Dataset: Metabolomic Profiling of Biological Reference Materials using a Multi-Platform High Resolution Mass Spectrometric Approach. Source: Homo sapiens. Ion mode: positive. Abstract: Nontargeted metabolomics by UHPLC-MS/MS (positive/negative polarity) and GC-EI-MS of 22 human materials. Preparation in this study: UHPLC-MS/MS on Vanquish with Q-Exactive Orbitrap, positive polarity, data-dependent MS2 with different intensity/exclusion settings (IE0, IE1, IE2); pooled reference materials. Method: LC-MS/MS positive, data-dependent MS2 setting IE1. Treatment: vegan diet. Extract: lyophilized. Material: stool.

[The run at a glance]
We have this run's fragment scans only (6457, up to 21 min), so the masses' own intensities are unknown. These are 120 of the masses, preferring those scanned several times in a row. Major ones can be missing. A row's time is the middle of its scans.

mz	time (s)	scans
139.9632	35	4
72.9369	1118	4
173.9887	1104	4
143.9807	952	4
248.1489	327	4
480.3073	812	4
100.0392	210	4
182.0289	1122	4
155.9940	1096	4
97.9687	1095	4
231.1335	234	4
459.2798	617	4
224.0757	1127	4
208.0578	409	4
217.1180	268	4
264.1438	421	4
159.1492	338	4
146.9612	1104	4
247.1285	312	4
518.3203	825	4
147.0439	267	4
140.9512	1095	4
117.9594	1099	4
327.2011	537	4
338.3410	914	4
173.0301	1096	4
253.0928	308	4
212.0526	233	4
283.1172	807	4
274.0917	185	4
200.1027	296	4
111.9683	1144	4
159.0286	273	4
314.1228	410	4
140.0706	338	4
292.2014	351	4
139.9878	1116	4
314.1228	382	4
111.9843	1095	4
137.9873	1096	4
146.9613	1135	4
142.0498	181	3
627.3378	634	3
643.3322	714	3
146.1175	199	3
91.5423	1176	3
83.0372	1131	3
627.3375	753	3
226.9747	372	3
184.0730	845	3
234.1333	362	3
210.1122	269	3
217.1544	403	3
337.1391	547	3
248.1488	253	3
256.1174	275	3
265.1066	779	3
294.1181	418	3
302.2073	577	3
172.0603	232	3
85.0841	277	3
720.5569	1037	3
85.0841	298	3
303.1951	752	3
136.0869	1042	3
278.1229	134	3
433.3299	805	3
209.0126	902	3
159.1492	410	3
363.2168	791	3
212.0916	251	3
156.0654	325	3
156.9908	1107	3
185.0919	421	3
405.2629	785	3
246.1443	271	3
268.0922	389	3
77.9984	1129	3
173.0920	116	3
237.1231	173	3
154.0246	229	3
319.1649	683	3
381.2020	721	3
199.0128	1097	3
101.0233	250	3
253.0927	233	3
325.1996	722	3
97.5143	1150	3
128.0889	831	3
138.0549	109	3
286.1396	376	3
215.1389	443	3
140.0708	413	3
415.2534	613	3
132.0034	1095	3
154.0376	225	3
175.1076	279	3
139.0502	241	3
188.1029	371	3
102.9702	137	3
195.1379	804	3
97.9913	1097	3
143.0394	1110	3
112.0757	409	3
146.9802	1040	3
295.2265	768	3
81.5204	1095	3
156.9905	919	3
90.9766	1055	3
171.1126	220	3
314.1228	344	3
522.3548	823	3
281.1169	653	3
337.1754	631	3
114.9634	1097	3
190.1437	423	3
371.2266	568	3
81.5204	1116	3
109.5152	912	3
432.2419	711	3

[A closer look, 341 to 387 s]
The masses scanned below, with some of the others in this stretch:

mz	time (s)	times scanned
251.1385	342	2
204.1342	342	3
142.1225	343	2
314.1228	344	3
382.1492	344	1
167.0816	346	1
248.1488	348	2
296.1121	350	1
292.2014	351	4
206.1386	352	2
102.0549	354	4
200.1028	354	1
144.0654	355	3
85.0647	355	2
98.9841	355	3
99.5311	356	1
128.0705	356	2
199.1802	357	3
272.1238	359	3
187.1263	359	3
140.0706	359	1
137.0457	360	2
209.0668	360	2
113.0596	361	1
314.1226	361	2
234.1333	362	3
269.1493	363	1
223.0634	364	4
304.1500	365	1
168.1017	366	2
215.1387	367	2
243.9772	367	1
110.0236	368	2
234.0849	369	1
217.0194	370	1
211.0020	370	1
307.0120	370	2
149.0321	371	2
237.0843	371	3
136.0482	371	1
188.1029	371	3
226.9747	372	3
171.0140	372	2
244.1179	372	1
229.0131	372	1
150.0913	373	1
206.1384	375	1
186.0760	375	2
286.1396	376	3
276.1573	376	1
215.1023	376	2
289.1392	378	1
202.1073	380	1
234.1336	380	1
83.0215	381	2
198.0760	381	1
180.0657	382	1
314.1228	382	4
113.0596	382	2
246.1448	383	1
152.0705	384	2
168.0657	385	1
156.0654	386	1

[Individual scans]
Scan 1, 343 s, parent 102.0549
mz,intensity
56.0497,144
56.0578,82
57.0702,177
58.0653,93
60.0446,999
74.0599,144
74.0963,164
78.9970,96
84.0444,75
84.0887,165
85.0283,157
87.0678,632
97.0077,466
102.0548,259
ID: Losses from the precursor: NH3 to 85.0283, CO to 74.0599, C2H2O to 60.0446, CH2O2 to 56.0497. Assigned ions: 85.0283 C4H5O2+, 60.0446 C2H6NO+, 56.0497 C3H6N+. Composition C4H8NO2+; not identified further.

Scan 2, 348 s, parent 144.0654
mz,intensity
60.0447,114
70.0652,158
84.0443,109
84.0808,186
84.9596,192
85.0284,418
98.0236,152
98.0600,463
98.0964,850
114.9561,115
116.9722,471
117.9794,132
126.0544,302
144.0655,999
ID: Losses from the precursor: H2O to 126.0544, CH2O2 to 98.0600, C2H6O to 98.0236, C2H2O3 to 70.0652. Assigned ions: 98.0600 C5H8NO+, 85.0284 C4H5O2+. Composition C6H10NO3+; not identified further. Estimated probability 0.98.

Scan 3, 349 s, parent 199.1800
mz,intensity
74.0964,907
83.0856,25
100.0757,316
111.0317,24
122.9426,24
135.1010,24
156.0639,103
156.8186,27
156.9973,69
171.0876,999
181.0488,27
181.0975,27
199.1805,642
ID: Ion C11H23N2O+, likely [M+H]+ of C11H22N2O; structure open. Estimated probability 0.89. Likely class: Organic carbonic acids and derivatives. A better scan would help confirm this.
Chance of each structure for C11H22N2O [M+H]+: 3-cyclohexyl-1,1-diethylurea, CCN(CC)C(=O)NC1CCCCC1 (0.18); something else (0.82)

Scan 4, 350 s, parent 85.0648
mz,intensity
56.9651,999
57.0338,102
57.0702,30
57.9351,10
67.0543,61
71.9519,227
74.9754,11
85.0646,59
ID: Losses from the precursor: C2H4 to 57.0338. Assigned product ions: 67.0543 C5H7+, 57.0338 C3H5O+. Ion C5H9O+, likely [M+H]+ of C5H8O; structure open.

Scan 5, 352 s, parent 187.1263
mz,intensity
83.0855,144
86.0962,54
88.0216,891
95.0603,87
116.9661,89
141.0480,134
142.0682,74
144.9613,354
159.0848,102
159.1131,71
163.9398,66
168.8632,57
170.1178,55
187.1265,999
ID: [M+H]+ of C9H18N2S, probably 3-cyclohexyl-1,1-dimethylthiourea, CN(C)C(=S)NC1CCCCC1. A better scan would help confirm this. Estimated probability 0.71.
Chance of each structure for C9H18N2S [M+H]+: 3-cyclohexyl-1,1-dimethylthiourea, CN(C)C(=S)NC1CCCCC1 (0.71); something else (0.29)

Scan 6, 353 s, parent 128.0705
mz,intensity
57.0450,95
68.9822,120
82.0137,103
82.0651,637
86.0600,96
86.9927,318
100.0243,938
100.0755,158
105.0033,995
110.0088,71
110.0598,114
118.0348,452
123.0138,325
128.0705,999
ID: Losses from the precursor: H2O to 110.0598, CO to 100.0755, CH2O2 to 82.0651. Fragments: 110.0598 C6H8NO+, 100.0755 C5H10NO+, 82.0651 C5H8N+. Tentative composition C6H10NO2+.

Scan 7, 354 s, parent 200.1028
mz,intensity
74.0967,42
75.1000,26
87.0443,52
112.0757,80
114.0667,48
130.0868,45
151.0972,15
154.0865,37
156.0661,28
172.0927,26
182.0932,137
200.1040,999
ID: Losses from the precursor: H2O to 182.0932. Assigned ions: 182.0932 C8H12N3O2+, 112.0757 C6H10NO+. Ion C8H14N3O3+, likely [M+H]+ of C8H13N3O3; structure open. Estimated probability 0.71.

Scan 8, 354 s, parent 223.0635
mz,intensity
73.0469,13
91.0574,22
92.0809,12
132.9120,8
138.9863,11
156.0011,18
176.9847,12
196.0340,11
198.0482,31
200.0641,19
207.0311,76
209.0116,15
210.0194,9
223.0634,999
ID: Likely siloxane background ion. Estimated probability 0.95.

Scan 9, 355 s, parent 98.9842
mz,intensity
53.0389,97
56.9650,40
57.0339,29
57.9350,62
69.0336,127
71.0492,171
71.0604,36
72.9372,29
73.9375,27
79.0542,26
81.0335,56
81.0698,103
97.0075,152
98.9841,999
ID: Unassigned.

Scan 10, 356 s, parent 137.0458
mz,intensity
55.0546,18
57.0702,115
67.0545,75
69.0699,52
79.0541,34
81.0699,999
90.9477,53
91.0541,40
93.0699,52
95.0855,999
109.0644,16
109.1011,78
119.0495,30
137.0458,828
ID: Ion C5H5N4O+, likely [M+H]+ of C5H4N4O; structure open. Much of the strong signal is not assigned to this ion.

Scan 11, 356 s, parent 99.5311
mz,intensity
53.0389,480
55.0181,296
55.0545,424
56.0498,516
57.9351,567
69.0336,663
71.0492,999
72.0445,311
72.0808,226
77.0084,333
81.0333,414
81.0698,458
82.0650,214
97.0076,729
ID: Unassigned.

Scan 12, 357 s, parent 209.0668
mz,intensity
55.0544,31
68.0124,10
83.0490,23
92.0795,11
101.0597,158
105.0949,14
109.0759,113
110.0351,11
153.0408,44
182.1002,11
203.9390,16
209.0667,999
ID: Composition C8H9N4O3+; not identified further. This ion alone may not settle the call. Estimated probability 0.91.

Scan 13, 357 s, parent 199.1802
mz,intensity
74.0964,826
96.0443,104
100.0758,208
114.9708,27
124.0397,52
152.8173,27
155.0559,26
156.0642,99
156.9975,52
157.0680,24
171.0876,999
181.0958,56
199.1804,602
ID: Ion C11H23N2O+, likely [M+H]+ of C11H22N2O; structure open. Estimated probability 0.89. Likely class: Organic carbonic acids and derivatives. A better scan would help confirm this.
Chance of each structure for C11H22N2O [M+H]+: 3-cyclohexyl-1,1-diethylurea, CCN(CC)C(=O)NC1CCCCC1 (0.18); something else (0.82)

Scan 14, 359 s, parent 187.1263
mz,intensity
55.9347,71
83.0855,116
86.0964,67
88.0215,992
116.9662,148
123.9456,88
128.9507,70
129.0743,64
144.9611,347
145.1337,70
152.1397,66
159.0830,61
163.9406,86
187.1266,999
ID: [M+H]+ of C9H18N2S; best candidate, uncertain: 3-cyclohexyl-1,1-dimethylthiourea, CN(C)C(=S)NC1CCCCC1. A better scan would help confirm this. Estimated probability 0.69.
Chance of each structure for C9H18N2S [M+H]+: 3-cyclohexyl-1,1-dimethylthiourea, CN(C)C(=S)NC1CCCCC1 (0.69); something else (0.31)

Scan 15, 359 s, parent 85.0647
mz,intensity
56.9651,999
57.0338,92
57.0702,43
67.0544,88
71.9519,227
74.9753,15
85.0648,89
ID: Fragment formulas: 67.0544 C5H7+, 57.0338 C3H5O+. Ion C5H9O+, likely [M+H]+ of C5H8O; structure open. Much of the strong signal is not assigned to this ion.

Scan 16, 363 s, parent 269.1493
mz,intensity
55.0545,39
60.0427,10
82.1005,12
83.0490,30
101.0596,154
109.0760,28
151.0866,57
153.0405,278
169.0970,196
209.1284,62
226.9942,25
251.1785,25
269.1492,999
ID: Losses from the precursor: C2H4O2 to 209.1284. Tentative composition C13H21N2O4+. The call may need more than this one scan. Estimated probability 0.69.

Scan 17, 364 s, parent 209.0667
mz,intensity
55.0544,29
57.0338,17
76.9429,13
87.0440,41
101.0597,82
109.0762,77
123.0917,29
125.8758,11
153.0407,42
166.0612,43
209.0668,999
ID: Losses from the precursor: HNCO to 166.0612. Composition C8H9N4O3+; not identified further. This ion alone may not settle the call. Estimated probability 0.92.

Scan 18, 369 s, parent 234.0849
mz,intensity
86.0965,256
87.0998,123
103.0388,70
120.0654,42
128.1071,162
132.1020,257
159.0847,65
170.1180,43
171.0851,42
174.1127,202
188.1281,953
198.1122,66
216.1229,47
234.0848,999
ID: Composition C9H13N3NaO3+; not identified further. This ion alone may not settle the call. Much of the strong signal is not assigned to this ion.

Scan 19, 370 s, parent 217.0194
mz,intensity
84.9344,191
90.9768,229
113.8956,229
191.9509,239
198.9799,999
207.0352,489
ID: Likely inorganic or metal-containing ion. Estimated probability 0.65.

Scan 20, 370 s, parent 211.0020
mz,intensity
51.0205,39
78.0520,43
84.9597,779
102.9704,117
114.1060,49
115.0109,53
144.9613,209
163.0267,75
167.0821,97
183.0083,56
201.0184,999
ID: Likely inorganic or metal-containing ion. Estimated probability 0.80.

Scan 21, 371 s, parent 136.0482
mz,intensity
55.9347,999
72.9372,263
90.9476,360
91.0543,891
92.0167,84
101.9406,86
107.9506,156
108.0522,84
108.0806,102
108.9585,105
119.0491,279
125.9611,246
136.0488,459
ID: Likely inorganic or metal-containing ion. Estimated probability 0.80.

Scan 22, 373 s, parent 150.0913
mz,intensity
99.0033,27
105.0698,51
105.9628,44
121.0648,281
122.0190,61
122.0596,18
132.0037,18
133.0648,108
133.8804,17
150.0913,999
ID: Fragments: 133.0648 C9H9O+, 121.0648 C8H9O+, 105.0698 C8H9+. Composition C9H12NO+; not identified further. Estimated probability 1.00.

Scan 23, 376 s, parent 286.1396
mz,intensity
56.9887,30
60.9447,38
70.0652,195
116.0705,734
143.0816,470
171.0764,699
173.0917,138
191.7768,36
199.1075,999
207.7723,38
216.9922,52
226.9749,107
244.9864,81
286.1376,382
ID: Ion C12H20N3O5+, likely [M+H]+ of C12H19N3O5; structure open. Estimated probability 0.85.
Chance of each structure: CC=C(NC(=O)C(N)CO)C(=O)N1CCCC1C(=O)O as [M+H]+ (in silico) (0.06); Ser-Thr-Pro, CC(O)C(NC(=O)C(N)CO)C(=O)N1CCCC1C(=O)O as [M+H-H2O]+ (0.06); something else (0.88)

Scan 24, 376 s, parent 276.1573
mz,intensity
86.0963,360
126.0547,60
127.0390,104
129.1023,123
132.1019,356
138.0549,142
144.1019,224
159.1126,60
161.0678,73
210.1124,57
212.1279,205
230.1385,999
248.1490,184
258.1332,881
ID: Fragments with one fitting formula: 144.1019 C7H14NO2+, 138.0549 C7H8NO2+, 132.1019 C6H14NO2+, 129.1023 C6H13N2O+, 86.0963 C5H12N+.

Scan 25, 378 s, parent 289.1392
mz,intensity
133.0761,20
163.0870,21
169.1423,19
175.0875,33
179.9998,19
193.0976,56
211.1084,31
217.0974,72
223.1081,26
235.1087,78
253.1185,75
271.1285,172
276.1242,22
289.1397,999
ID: Assigned ions: 271.1285 C12H19N2O5+, 253.1185 C12H17N2O4+, 217.0974 C12H13N2O2+. Ion C12H21N2O6+, likely [M+H]+ of C12H20N2O6; structure open. Estimated probability 0.97.
Chance of each structure for C12H20N2O6 [M+H]+: 4-[6-(2,3,4-trihydroxybutyl)pyrazin-2-yl]butane-1,2,3-triol, OCC(O)C(O)Cc1cncc(CC(O)C(O)CO)n1 (0.13); 1-[5-(3,4-dihydroxybutyl)pyrazin-2-yl]butane-1,2,3,4-tetrol, OCC(O)CCc1cnc(C(O)C(O)C(O)CO)cn1 (0.09); 4-[5-(2,3,4-trihydroxybutyl)pyrazin-2-yl]butane-1,2,3-triol, OCC(O)C(O)Cc1cnc(CC(O)C(O)CO)cn1 (in silico) (0.06); 1-[5-(4,4-dihydroxybutyl)pyrazin-2-yl]butane-1,2,3,4-tetrol, OCC(O)C(O)C(O)c1cnc(CCCC(O)O)cn1 (0.03); something else (0.69)

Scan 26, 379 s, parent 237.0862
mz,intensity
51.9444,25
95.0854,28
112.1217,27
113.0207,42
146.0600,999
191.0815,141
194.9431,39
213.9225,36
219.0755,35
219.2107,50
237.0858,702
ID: Assigned ions: 191.0815 C10H11N2O2+, 146.0600 C9H8NO+. Composition C11H13N2O4+; not identified further. Estimated probability 0.99.
Chance of each structure for C11H12N2O4 [M+H]+: 3-(3-hydroxy-2-oxo-2,3-dihydro-1H-indol-3-yl)-alanine, NC(CC1(O)C(=O)Nc2ccccc21)C(=O)O (0.22); O=C(O)C(Cc1c[nH]c2ccc(O)cc12)NO (0.06); Formylkynurenine, NC(CC(=O)c1ccccc1NC=O)C(=O)O (0.04); something else (0.68)

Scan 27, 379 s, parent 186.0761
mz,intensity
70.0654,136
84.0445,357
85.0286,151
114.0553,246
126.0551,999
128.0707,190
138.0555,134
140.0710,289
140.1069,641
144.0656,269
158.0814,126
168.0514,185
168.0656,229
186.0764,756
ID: Fragment formulas: 126.0551 C6H8NO2+, 84.0445 C4H6NO+. Composition C8H12NO4+; not identified further. Estimated probability 1.00.

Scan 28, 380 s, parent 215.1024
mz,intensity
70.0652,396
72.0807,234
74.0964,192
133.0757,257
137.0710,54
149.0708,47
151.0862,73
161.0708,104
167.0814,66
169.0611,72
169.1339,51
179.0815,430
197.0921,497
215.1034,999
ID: Assigned ions: 197.0921 C9H13N2O3+, 179.0815 C9H11N2O2+, 133.0757 C8H9N2+, 74.0964 C4H12N+, 72.0807 C4H10N+, 70.0652 C4H8N+. Ion C9H15N2O4+, likely [M+H]+ of C9H14N2O4; structure open. Estimated probability 0.95.
Chance of each structure for C9H14N2O4 [M+H]+: 1-(5-methylpyrazin-2-yl)butane-1,2,3,4-tetrol, Cc1cnc(C(O)C(O)C(O)CO)cn1 (0.21); 1-(6-methylpyrazin-2-yl)butane-1,2,3,4-tetrol, Cc1cncc(C(O)C(O)C(O)CO)n1 (0.15); 1-(5-methylpyridazin-4-yl)butane-1,2,3,4-tetrol, Cc1cnncc1C(O)C(O)C(O)CO (0.03); Cc1nccnc1C(O)C(O)C(O)CO (in silico) (0.03); something else (0.58)

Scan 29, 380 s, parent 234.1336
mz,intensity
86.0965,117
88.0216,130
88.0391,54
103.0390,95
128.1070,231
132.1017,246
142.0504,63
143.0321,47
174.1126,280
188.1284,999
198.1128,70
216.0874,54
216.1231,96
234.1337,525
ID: Fragments: 188.1284 C9H18NO3+, 174.1126 C8H16NO3+. Ion C10H20NO5+, likely [M+H]+ of C10H19NO5; structure open. Estimated probability 0.93. Likely class: Carboxylic acids and derivatives.
Chance of each structure for C10H19NO5 [M+H]+: CC(C)CC(NCC(O)CC(=O)O)C(=O)O (in silico) (0.16); CC(C)CC(NCCC(O)C(=O)O)C(=O)O (0.11); something else (0.73)

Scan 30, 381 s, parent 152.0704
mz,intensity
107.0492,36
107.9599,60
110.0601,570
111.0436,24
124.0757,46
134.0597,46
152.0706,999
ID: Assigned product ions: 124.0757 C7H10NO+, 110.0601 C6H8NO+. Composition C8H10NO2+; not identified further. Estimated probability 1.00.

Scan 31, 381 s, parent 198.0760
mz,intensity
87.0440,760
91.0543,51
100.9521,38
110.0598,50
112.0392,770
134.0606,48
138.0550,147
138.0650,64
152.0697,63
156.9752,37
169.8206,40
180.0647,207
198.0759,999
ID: Fragments: 180.0647 C9H10NO3+, 152.0697 C8H10NO2+, 138.0550 C7H8NO2+, 112.0392 C5H6NO2+, 91.0543 C7H7+, 87.0440 C4H7O2+. Ion C9H12NO4+, likely [M+H]+ of C9H11NO4; structure open. Estimated probability 0.84.

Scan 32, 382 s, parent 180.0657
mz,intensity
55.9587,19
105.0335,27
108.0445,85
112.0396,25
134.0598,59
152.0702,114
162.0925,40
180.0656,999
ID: Fragment formulas: 152.0702 C8H10NO2+, 134.0598 C8H8NO+, 108.0445 C6H6NO+. Composition C9H10NO3+; not identified further. Estimated probability 1.00.

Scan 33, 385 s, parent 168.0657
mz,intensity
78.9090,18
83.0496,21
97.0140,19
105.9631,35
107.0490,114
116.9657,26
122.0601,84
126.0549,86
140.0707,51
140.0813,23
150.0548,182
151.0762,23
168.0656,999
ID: Losses from the precursor: H2O to 150.0548, CO to 140.0707, C2H2O to 126.0549, CH2O2 to 122.0601. Composition C8H10NO3+; not identified further. A better scan would help confirm this. Estimated probability 0.96.

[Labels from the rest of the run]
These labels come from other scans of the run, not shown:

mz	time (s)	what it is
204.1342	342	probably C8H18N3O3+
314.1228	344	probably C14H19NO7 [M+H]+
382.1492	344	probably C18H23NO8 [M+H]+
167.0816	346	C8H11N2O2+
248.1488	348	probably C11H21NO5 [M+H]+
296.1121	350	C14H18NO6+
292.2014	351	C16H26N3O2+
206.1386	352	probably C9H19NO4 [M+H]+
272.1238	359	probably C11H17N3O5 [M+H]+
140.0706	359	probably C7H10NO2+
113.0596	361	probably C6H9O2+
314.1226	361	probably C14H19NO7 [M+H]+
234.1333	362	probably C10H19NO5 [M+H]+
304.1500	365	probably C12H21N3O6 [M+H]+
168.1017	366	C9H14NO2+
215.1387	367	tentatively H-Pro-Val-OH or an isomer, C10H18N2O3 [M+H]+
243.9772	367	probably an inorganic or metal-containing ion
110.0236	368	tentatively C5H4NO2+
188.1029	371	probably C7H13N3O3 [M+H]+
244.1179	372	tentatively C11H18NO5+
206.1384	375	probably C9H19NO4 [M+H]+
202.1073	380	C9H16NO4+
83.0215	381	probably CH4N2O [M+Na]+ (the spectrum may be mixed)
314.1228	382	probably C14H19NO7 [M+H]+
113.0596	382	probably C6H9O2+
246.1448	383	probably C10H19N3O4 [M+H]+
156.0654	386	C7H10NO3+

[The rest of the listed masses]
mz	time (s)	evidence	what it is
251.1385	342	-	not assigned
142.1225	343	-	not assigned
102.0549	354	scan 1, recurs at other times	probably C4H8NO2+ (perhaps background, or a peak's tail)
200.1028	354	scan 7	probably C8H13N3O3 [M+H]+
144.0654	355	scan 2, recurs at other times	C6H10NO3+ (perhaps background, or a peak's tail)
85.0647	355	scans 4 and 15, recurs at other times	probably C5H8O [M+H]+ (perhaps background, or a peak's tail)
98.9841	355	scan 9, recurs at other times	not assigned (perhaps background, or a peak's tail)
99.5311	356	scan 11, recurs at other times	not assigned (perhaps background, or a peak's tail)
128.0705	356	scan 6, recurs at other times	tentatively C6H10NO2+ (perhaps background, or a peak's tail)
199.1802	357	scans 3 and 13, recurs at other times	probably C11H22N2O [M+H]+ (perhaps background, or a peak's tail)
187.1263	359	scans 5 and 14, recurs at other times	likely 3-cyclohexyl-1,1-dimethylthiourea, C9H18N2S [M+H]+ (perhaps background, or a peak's tail)
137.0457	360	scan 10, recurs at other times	probably C5H4N4O [M+H]+ (the spectrum may be mixed) (perhaps background, or a peak's tail)
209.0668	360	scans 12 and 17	probably C8H9N4O3+
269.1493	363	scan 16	tentatively C13H21N2O4+
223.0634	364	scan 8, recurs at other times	probably a siloxane background ion (perhaps background, or a peak's tail)
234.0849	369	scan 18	probably C9H13N3NaO3+ (the spectrum may be mixed)
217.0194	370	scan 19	probably an inorganic or metal-containing ion
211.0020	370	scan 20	probably an inorganic or metal-containing ion
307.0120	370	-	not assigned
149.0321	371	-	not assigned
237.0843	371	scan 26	C11H13N2O4+
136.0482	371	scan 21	probably an inorganic or metal-containing ion
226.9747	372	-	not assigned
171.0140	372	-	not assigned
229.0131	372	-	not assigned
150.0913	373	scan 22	C9H12NO+
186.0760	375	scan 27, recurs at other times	C8H12NO4+ (perhaps background, or a peak's tail)
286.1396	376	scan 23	probably C12H19N3O5 [M+H]+
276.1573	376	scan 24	not assigned
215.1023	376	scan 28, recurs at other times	probably C9H14N2O4 [M+H]+ (perhaps background, or a peak's tail)
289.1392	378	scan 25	probably C12H20N2O6 [M+H]+
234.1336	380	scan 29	probably C10H19NO5 [M+H]+
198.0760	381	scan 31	probably C9H11NO4 [M+H]+
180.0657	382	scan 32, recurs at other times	C9H10NO3+ (perhaps background, or a peak's tail)
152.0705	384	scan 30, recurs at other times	C8H10NO2+ (perhaps background, or a peak's tail)
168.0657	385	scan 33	probably C8H10NO3+